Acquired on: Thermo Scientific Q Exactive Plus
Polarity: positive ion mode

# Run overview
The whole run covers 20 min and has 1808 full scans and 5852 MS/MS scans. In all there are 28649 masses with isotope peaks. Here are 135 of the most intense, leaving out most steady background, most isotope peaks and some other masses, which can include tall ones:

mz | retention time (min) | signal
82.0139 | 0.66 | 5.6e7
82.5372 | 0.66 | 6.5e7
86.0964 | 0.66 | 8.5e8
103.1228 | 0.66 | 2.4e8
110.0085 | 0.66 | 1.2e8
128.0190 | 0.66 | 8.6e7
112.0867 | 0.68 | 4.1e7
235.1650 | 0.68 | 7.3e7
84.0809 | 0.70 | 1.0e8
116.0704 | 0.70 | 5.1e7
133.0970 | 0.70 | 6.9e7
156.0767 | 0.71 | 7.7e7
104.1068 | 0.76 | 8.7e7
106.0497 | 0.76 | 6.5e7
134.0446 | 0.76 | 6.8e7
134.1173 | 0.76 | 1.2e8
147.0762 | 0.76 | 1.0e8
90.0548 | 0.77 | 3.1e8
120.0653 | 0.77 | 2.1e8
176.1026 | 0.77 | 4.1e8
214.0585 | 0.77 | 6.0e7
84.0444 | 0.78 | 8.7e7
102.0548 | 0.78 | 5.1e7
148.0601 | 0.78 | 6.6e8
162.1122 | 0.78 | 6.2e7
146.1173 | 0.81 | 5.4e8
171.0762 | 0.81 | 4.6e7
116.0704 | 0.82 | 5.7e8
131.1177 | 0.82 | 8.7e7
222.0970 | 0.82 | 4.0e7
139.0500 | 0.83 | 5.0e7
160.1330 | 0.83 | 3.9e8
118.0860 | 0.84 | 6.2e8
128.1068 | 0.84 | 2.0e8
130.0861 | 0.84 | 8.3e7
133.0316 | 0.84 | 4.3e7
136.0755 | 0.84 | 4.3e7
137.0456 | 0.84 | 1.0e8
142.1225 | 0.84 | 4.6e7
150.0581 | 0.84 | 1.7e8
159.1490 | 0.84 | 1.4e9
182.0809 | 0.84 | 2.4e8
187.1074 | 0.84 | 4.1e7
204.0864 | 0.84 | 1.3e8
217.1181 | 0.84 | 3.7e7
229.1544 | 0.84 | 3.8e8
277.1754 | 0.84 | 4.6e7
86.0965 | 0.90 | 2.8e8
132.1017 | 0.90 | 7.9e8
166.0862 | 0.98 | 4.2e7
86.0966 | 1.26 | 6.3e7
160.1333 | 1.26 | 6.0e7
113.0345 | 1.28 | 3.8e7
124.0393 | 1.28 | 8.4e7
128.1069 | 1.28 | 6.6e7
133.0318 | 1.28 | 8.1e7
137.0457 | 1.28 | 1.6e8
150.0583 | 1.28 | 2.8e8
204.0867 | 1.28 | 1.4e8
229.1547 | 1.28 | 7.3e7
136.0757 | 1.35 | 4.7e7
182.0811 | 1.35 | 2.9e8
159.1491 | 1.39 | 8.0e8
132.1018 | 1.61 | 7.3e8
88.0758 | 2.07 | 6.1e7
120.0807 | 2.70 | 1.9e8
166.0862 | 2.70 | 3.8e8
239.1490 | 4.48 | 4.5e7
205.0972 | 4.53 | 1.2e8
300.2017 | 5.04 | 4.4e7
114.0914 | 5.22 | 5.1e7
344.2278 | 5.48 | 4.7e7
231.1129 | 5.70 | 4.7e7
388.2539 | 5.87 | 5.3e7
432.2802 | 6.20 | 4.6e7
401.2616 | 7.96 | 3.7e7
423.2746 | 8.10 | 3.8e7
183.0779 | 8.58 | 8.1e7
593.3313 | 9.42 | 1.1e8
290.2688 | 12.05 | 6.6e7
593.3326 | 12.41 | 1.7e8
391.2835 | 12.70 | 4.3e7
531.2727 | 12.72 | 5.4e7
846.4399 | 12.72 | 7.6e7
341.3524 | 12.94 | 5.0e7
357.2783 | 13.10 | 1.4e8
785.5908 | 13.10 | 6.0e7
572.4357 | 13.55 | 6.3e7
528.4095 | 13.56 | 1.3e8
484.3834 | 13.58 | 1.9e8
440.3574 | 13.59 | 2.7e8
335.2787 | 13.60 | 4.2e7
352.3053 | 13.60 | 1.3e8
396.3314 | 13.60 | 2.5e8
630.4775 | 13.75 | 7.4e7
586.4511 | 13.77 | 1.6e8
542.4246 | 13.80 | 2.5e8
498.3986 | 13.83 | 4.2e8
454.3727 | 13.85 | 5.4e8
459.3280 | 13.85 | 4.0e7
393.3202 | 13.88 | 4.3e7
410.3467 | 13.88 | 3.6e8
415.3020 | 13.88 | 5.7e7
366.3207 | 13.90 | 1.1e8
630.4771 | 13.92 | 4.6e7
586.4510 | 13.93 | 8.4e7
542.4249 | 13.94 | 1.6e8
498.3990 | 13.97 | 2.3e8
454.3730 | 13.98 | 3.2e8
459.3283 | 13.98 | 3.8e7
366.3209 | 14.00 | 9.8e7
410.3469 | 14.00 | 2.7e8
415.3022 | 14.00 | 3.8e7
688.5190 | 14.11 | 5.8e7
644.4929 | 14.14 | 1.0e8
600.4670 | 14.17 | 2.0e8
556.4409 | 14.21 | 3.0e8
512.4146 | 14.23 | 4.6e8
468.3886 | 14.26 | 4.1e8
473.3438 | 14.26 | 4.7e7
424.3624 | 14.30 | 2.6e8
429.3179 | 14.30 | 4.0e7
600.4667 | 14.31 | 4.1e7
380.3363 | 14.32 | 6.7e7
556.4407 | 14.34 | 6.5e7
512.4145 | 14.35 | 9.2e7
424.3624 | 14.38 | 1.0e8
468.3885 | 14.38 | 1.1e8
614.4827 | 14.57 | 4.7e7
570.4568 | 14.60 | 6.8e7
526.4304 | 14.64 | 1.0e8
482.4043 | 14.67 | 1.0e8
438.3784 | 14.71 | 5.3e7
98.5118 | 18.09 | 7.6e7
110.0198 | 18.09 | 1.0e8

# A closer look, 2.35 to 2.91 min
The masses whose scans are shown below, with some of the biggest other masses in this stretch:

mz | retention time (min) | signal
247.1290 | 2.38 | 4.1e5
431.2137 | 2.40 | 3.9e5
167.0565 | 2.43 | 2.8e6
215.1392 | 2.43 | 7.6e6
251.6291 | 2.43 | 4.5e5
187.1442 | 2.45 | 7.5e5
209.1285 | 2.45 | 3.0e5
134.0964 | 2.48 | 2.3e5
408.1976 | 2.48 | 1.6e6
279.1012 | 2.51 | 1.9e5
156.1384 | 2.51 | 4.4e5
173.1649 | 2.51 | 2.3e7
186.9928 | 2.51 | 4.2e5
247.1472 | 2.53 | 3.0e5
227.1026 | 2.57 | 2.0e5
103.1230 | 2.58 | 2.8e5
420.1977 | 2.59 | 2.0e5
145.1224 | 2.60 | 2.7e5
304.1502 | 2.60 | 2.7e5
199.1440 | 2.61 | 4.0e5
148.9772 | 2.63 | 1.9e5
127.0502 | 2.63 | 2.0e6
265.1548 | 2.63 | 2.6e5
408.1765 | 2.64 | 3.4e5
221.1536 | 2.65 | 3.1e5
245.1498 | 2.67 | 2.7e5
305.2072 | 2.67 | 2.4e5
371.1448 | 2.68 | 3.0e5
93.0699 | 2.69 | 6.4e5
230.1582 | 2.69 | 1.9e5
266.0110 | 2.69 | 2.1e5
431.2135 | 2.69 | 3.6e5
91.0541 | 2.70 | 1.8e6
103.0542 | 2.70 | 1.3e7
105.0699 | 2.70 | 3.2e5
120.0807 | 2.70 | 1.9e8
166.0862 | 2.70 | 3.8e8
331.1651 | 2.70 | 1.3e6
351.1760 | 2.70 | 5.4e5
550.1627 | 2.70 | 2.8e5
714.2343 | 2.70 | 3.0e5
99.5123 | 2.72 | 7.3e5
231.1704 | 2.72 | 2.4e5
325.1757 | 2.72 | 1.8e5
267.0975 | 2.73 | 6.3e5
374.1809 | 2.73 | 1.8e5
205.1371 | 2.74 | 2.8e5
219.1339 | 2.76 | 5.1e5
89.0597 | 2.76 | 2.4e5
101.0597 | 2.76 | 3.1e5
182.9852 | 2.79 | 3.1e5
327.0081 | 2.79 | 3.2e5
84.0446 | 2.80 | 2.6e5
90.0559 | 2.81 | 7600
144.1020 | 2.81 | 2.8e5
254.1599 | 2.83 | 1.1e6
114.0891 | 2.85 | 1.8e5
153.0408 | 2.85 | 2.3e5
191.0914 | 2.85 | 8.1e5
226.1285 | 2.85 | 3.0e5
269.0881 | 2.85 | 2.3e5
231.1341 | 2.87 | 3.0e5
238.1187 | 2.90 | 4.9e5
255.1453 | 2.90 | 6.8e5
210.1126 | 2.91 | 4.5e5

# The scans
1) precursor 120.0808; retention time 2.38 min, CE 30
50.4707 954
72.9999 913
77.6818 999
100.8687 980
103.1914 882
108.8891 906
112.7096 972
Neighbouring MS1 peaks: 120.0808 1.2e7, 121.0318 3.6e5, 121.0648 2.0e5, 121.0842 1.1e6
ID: Ion formula probably C8H10N+. Some main peaks are unassigned, so the spectrum may be mixed.

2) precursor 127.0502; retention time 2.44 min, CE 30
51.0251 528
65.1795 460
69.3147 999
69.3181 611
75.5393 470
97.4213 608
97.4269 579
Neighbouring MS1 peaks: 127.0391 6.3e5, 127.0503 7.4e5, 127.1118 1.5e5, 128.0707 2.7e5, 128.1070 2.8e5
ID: Composition C5H7N2O2+; not identified further. Possibly formed in the source. Some main peaks are unassigned, so the spectrum may be mixed. The spectrum may be mixed.

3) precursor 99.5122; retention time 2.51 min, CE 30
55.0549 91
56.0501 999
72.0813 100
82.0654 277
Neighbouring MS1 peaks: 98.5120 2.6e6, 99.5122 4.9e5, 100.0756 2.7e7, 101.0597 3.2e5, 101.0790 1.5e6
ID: Not annotated. The spectrum may be mixed.

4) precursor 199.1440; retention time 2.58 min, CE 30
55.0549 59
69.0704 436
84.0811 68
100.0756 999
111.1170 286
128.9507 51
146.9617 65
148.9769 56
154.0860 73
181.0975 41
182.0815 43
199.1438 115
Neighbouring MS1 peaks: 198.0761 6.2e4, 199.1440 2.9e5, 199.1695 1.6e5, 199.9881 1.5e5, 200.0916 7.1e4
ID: Composition C10H19N2O2+; not identified further.

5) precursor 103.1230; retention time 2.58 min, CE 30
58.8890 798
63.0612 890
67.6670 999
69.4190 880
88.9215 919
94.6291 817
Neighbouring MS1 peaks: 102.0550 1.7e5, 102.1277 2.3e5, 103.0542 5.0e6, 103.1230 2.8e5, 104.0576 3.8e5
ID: C5H15N2+; most likely C5H14N2 as [M+H]+. No structure assigned. Some main peaks are unassigned, so the spectrum may be mixed. The spectrum may be mixed.

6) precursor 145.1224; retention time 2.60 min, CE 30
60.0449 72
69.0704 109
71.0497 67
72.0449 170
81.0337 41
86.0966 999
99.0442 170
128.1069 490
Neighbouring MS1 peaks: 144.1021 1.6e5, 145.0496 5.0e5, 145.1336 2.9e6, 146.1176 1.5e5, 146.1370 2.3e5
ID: Fragments with one fitting formula: 86.0966 C5H12N+, 72.0449 C3H6NO+, 71.0497 C4H7O+, 69.0704 C5H9+. Possible markers: 86.0966 (leucine or isoleucine immonium). The spectrum may be mixed.

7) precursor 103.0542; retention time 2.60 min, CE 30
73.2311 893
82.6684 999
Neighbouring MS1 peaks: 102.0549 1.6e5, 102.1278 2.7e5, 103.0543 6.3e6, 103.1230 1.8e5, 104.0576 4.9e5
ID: Composition C8H7+; not identified further. Possibly formed in the source. Some main peaks are unassigned, so the spectrum may be mixed.

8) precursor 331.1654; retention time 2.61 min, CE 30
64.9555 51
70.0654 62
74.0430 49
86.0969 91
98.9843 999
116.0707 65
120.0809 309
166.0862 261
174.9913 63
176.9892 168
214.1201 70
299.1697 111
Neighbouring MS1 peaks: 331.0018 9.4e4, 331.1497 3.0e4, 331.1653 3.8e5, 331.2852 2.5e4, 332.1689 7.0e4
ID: Composition C18H23N2O4+; not identified further. Some main peaks are unassigned, so the spectrum may be mixed.

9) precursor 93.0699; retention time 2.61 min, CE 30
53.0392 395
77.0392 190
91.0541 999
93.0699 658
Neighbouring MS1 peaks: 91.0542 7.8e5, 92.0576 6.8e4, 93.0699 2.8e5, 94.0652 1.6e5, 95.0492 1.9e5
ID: Composition C7H9+; not identified further.

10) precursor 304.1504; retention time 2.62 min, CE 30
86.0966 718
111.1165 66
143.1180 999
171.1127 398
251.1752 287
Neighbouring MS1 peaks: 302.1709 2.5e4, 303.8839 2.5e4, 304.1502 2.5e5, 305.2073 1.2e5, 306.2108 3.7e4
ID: C12H22N3O6+; most likely C12H21N3O6 as [M+H]+. No structure assigned.
Possible structures for C12H21N3O6 [M+H]+ (probability): 0.25 Gly-Ile-Asp, CCC(C)C(NC(=O)CN)C(=O)NC(CC(=O)O)C(=O)O; 0.08 Gly-Leu-Asp, CC(C)CC(NC(=O)CN)C(=O)NC(CC(=O)O)C(=O)O; 0.67 other

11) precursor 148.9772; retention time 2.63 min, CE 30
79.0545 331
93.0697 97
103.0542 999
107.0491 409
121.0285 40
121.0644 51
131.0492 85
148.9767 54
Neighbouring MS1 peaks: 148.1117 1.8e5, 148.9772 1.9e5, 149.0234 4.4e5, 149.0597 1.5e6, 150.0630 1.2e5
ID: Not annotated. The spectrum may be mixed.

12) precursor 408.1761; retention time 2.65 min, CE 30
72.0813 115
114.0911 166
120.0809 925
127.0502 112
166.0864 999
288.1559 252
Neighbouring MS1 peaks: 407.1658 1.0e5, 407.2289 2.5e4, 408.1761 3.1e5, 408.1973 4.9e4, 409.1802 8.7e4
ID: Ion formula probably C19H26N3O7+.

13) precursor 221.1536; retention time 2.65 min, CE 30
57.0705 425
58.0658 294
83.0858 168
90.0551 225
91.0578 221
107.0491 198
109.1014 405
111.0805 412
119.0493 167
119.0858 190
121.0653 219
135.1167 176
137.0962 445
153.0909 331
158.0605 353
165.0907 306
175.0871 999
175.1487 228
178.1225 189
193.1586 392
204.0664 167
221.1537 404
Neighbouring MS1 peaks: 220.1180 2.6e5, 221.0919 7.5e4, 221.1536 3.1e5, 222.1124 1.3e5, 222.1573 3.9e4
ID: Neutral losses: CO to 193.1586, CH2O2 to 175.1487, C4H8 to 165.0907, C5H8 to 153.0909. Ion formula probably C14H21O2+.
Possible structures for C14H20O2 [M+H]+ (probability): 0.26 2,2,5,7,8-Pentamethyl-6-chromanol, Cc1c(C)c2c(c(C)c1O)CCC(C)(C)O2; 0.06 butibufen, CCC(C(=O)O)c1ccc(CC(C)C)cc1; 0.68 other

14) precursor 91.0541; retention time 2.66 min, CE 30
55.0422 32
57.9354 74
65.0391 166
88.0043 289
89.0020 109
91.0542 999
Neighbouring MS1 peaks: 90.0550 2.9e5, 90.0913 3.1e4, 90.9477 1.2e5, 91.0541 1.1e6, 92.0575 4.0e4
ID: Ion formula probably C7H7+. This scan alone may not settle the call.

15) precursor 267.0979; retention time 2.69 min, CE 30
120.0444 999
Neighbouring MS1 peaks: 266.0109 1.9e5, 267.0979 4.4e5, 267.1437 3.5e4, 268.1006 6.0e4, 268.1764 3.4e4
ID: Likely Aminobenzoyl-glutamate, Nc1ccc(C(=O)NC(CCC(=O)O)C(=O)O)cc1 (C12H14N2O5, [M+H]+). Class: Carboxylic acids and derivatives.
Possible structures for C12H14N2O5 [M+H]+ (probability): 0.79 Aminobenzoyl-glutamate, Nc1ccc(C(=O)NC(CCC(=O)O)C(=O)O)cc1; 0.21 other

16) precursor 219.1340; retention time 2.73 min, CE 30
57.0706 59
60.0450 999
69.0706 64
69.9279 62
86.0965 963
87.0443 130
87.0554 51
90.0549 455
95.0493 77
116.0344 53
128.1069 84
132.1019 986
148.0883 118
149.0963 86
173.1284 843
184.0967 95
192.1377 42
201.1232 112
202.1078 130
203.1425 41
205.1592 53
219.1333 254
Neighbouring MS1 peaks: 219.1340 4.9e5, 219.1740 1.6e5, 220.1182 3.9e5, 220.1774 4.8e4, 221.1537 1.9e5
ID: [M+H]+ of Serylleucine (C9H18N2O4); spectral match. CC(C)CC(NC(=O)C(N)CO)C(=O)O A positional isomer or stereoisomer could give the same spectrum. Class: Organic acids and derivatives > Carboxylic acids and derivatives.

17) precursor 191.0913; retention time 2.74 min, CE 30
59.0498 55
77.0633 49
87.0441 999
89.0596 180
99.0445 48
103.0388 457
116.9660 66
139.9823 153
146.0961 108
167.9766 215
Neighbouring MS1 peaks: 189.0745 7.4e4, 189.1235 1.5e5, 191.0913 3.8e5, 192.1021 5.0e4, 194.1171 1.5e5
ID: Composition C8H15O5+; not identified further.

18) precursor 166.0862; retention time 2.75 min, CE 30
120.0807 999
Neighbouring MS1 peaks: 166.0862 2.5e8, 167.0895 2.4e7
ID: [M+H]+, C9H11NO2, c1cccc(CC(N)C(=O)O)c1, Phenylalanine [level 2]. (Carboxylic acids and derivatives)

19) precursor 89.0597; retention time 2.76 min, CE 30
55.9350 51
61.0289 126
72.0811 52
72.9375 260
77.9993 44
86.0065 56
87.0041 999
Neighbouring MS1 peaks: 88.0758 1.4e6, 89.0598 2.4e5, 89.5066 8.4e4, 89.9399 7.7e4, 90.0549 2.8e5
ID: C4H9O2+; most likely C4H8O2 as [M+H]+. No structure assigned. Some main peaks are unassigned, so the spectrum may be mixed. The spectrum may be mixed.

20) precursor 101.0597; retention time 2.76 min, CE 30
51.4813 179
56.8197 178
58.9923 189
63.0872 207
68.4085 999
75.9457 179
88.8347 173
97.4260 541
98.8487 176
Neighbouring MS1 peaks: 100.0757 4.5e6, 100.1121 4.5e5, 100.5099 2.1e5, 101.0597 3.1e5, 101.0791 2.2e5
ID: C5H9O2+; most likely C5H8O2 as [M+H]+. No structure assigned. Some main peaks are unassigned, so the spectrum may be mixed. The spectrum may be mixed.

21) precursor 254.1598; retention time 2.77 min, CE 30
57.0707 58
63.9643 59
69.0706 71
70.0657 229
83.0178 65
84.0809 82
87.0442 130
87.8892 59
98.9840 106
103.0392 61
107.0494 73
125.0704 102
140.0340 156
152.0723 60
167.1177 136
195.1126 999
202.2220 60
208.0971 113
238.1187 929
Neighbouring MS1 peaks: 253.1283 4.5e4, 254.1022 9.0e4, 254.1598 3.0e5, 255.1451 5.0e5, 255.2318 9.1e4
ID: Ion formula probably C10H24NO6+. The call may need more than this one scan. Some main peaks are unassigned, so the spectrum may be mixed.

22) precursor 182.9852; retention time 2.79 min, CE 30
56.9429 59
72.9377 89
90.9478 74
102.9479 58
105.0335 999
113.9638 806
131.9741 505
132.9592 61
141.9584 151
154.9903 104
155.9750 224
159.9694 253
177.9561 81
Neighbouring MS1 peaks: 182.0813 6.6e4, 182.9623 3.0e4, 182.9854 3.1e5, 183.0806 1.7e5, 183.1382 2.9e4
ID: Likely inorganic or metal-containing ion.

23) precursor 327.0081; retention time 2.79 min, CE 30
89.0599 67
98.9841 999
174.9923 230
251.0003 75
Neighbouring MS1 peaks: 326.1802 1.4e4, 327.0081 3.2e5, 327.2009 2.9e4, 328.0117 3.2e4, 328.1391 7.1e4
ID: Ion formula probably C9H19Cl3O4P+.
Possible structures for C9H18Cl3O4P [M+H]+ (probability): 0.19 Tris(2-chloropropyl) phosphate, CC(Cl)COP(=O)(OCC(C)Cl)OCC(C)Cl; 0.17 Tris(1-chloro-2-propyl)phosphate, CC(CCl)OP(=O)(OC(C)CCl)OC(C)CCl; 0.06 bis(1-chloropropan-2-yl) 2-chloropropyl phosphate, CC(Cl)COP(=O)(OC(C)CCl)OC(C)CCl; 0.04 1-chloropropan-2-yl bis(2-chloropropyl) phosphate, CC(Cl)COP(=O)(OCC(C)Cl)OC(C)CCl; 0.04 Tris(3-chloropropyl) phosphate, O=P(OCCCCl)(OCCCCl)OCCCCl; 0.50 other

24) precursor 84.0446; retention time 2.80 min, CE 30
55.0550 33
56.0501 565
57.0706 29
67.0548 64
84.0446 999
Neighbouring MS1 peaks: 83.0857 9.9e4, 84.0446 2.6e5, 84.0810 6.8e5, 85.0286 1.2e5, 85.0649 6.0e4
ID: Neutral losses: CO to 56.0501. C4H6NO+; most likely C4H5NO as [M+H]+. No structure assigned. The spectrum may be mixed.

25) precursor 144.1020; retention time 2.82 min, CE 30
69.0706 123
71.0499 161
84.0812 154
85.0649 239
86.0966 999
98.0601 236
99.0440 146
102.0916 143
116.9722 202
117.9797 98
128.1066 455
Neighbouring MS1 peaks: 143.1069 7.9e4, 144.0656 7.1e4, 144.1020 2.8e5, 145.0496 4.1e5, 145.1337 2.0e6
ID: Composition C7H14NO2+; not identified further.

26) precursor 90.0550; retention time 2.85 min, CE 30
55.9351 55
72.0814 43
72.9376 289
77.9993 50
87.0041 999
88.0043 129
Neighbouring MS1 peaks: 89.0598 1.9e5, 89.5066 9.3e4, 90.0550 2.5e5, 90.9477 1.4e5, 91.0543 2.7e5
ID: Composition C3H8NO2+; not identified further. Some main peaks are unassigned, so the spectrum may be mixed. The spectrum may be mixed.

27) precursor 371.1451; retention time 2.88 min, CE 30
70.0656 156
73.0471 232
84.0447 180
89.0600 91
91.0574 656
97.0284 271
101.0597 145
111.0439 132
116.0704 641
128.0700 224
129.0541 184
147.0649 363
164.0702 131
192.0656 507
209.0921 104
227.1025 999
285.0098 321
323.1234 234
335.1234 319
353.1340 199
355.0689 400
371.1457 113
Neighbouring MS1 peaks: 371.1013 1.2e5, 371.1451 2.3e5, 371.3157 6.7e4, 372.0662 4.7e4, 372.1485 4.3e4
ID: Neutral losses: H2O to 353.1340, 2 H2O to 335.1234, C6H10O5 to 209.0921. Fragments with one fitting formula: 116.0704 C5H10NO2+, 101.0597 C5H9O2+, 97.0284 C5H5O2+, 84.0447 C4H6NO+, 70.0656 C4H8N+. Possible markers: 84.0447 (glutamate or glutamine fragment), 70.0656 (proline immonium).

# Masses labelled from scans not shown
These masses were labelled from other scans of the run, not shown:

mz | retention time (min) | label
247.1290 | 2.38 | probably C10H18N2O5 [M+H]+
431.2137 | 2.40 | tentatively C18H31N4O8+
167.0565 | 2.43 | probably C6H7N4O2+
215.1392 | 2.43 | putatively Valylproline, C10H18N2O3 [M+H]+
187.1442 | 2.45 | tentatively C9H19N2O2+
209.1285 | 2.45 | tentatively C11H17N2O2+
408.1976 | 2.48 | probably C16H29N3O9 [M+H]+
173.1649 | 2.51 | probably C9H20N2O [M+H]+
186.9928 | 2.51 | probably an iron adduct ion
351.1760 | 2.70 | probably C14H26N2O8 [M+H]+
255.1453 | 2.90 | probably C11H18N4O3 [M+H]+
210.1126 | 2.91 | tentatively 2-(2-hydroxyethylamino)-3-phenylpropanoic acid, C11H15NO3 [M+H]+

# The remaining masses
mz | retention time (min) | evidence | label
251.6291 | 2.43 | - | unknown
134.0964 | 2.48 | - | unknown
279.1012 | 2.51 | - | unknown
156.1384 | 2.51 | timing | probably [M+H-NH3]+ of the molecule that gives 173.1649 (C9H20N2O)
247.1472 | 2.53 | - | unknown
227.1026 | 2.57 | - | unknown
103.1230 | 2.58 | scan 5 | probably C5H14N2 [M+H]+ (the spectrum may be mixed)
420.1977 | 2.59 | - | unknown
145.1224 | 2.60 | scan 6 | unknown
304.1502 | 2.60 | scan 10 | probably C12H21N3O6 [M+H]+
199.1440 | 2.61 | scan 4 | C10H19N2O2+
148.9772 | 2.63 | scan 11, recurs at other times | unknown (perhaps background, or a peak's tail)
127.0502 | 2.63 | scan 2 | probably C5H7N2O2+ (the spectrum may be mixed)
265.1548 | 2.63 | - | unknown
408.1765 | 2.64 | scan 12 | tentatively C19H26N3O7+
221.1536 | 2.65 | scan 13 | tentatively C14H21O2+
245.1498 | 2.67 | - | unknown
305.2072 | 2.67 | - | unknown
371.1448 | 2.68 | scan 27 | unknown
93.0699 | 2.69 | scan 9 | probably C7H9+
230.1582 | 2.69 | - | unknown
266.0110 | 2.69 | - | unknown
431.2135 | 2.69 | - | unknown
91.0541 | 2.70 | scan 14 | tentatively C7H7+
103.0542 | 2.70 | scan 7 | probably C8H7+ (the spectrum may be mixed)
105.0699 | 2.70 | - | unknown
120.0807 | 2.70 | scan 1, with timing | C8H10N+, probably an in-source fragment of the molecule that gives 166.0862 (putatively Phenylalanine)
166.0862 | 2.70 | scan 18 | putatively Phenylalanine, C9H11NO2 [M+H]+
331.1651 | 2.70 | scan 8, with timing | probably [2M+H]+ of the molecule that gives 166.0862 (putatively Phenylalanine)
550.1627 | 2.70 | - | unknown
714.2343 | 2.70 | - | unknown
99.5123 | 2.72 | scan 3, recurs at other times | unknown (perhaps background, or a peak's tail)
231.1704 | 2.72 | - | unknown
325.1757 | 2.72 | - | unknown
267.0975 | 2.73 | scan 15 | likely Aminobenzoyl-glutamate, C12H14N2O5 [M+H]+
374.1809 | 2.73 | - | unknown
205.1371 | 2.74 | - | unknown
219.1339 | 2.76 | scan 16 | putatively Serylleucine or an isomer, C9H18N2O4 [M+H]+
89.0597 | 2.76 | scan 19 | probably C4H8O2 [M+H]+ (the spectrum may be mixed)
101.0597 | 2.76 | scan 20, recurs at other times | probably C5H8O2 [M+H]+ (the spectrum may be mixed) (perhaps background, or a peak's tail)
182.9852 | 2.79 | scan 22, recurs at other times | probably an inorganic or metal-containing ion (perhaps background, or a peak's tail)
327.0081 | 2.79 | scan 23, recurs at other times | tentatively C9H19Cl3O4P+ (perhaps background, or a peak's tail)
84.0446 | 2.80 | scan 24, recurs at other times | probably C4H5NO [M+H]+ (the spectrum may be mixed) (perhaps background, or a peak's tail)
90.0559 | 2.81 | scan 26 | probably C3H8NO2+ (the spectrum may be mixed)
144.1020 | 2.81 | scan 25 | C7H14NO2+
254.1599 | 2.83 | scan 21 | tentatively C10H24NO6+ (the spectrum may be mixed)
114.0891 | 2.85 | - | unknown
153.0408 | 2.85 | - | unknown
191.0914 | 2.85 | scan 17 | C8H15O5+
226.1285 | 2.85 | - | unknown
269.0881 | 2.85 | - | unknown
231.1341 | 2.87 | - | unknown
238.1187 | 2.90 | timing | probably [M+H-NH3]+ of the molecule that gives 255.1453 (C11H18N4O3)

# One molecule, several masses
- At 2.51 min, 2 masses probably come from one molecule, C9H20N2O: 173.1649 [M+H]+ and 156.1384 [M+H-NH3]+.
- At 2.70 min, 3 masses probably come from one molecule, putatively Phenylalanine (C9H11NO2): 166.0862 [M+H]+, 331.1651 [2M+H]+ and 120.0807 fragment.
- At 2.90 min, 2 masses probably come from one molecule, C11H18N4O3: 255.1453 [M+H]+ and 238.1187 [M+H-NH3]+.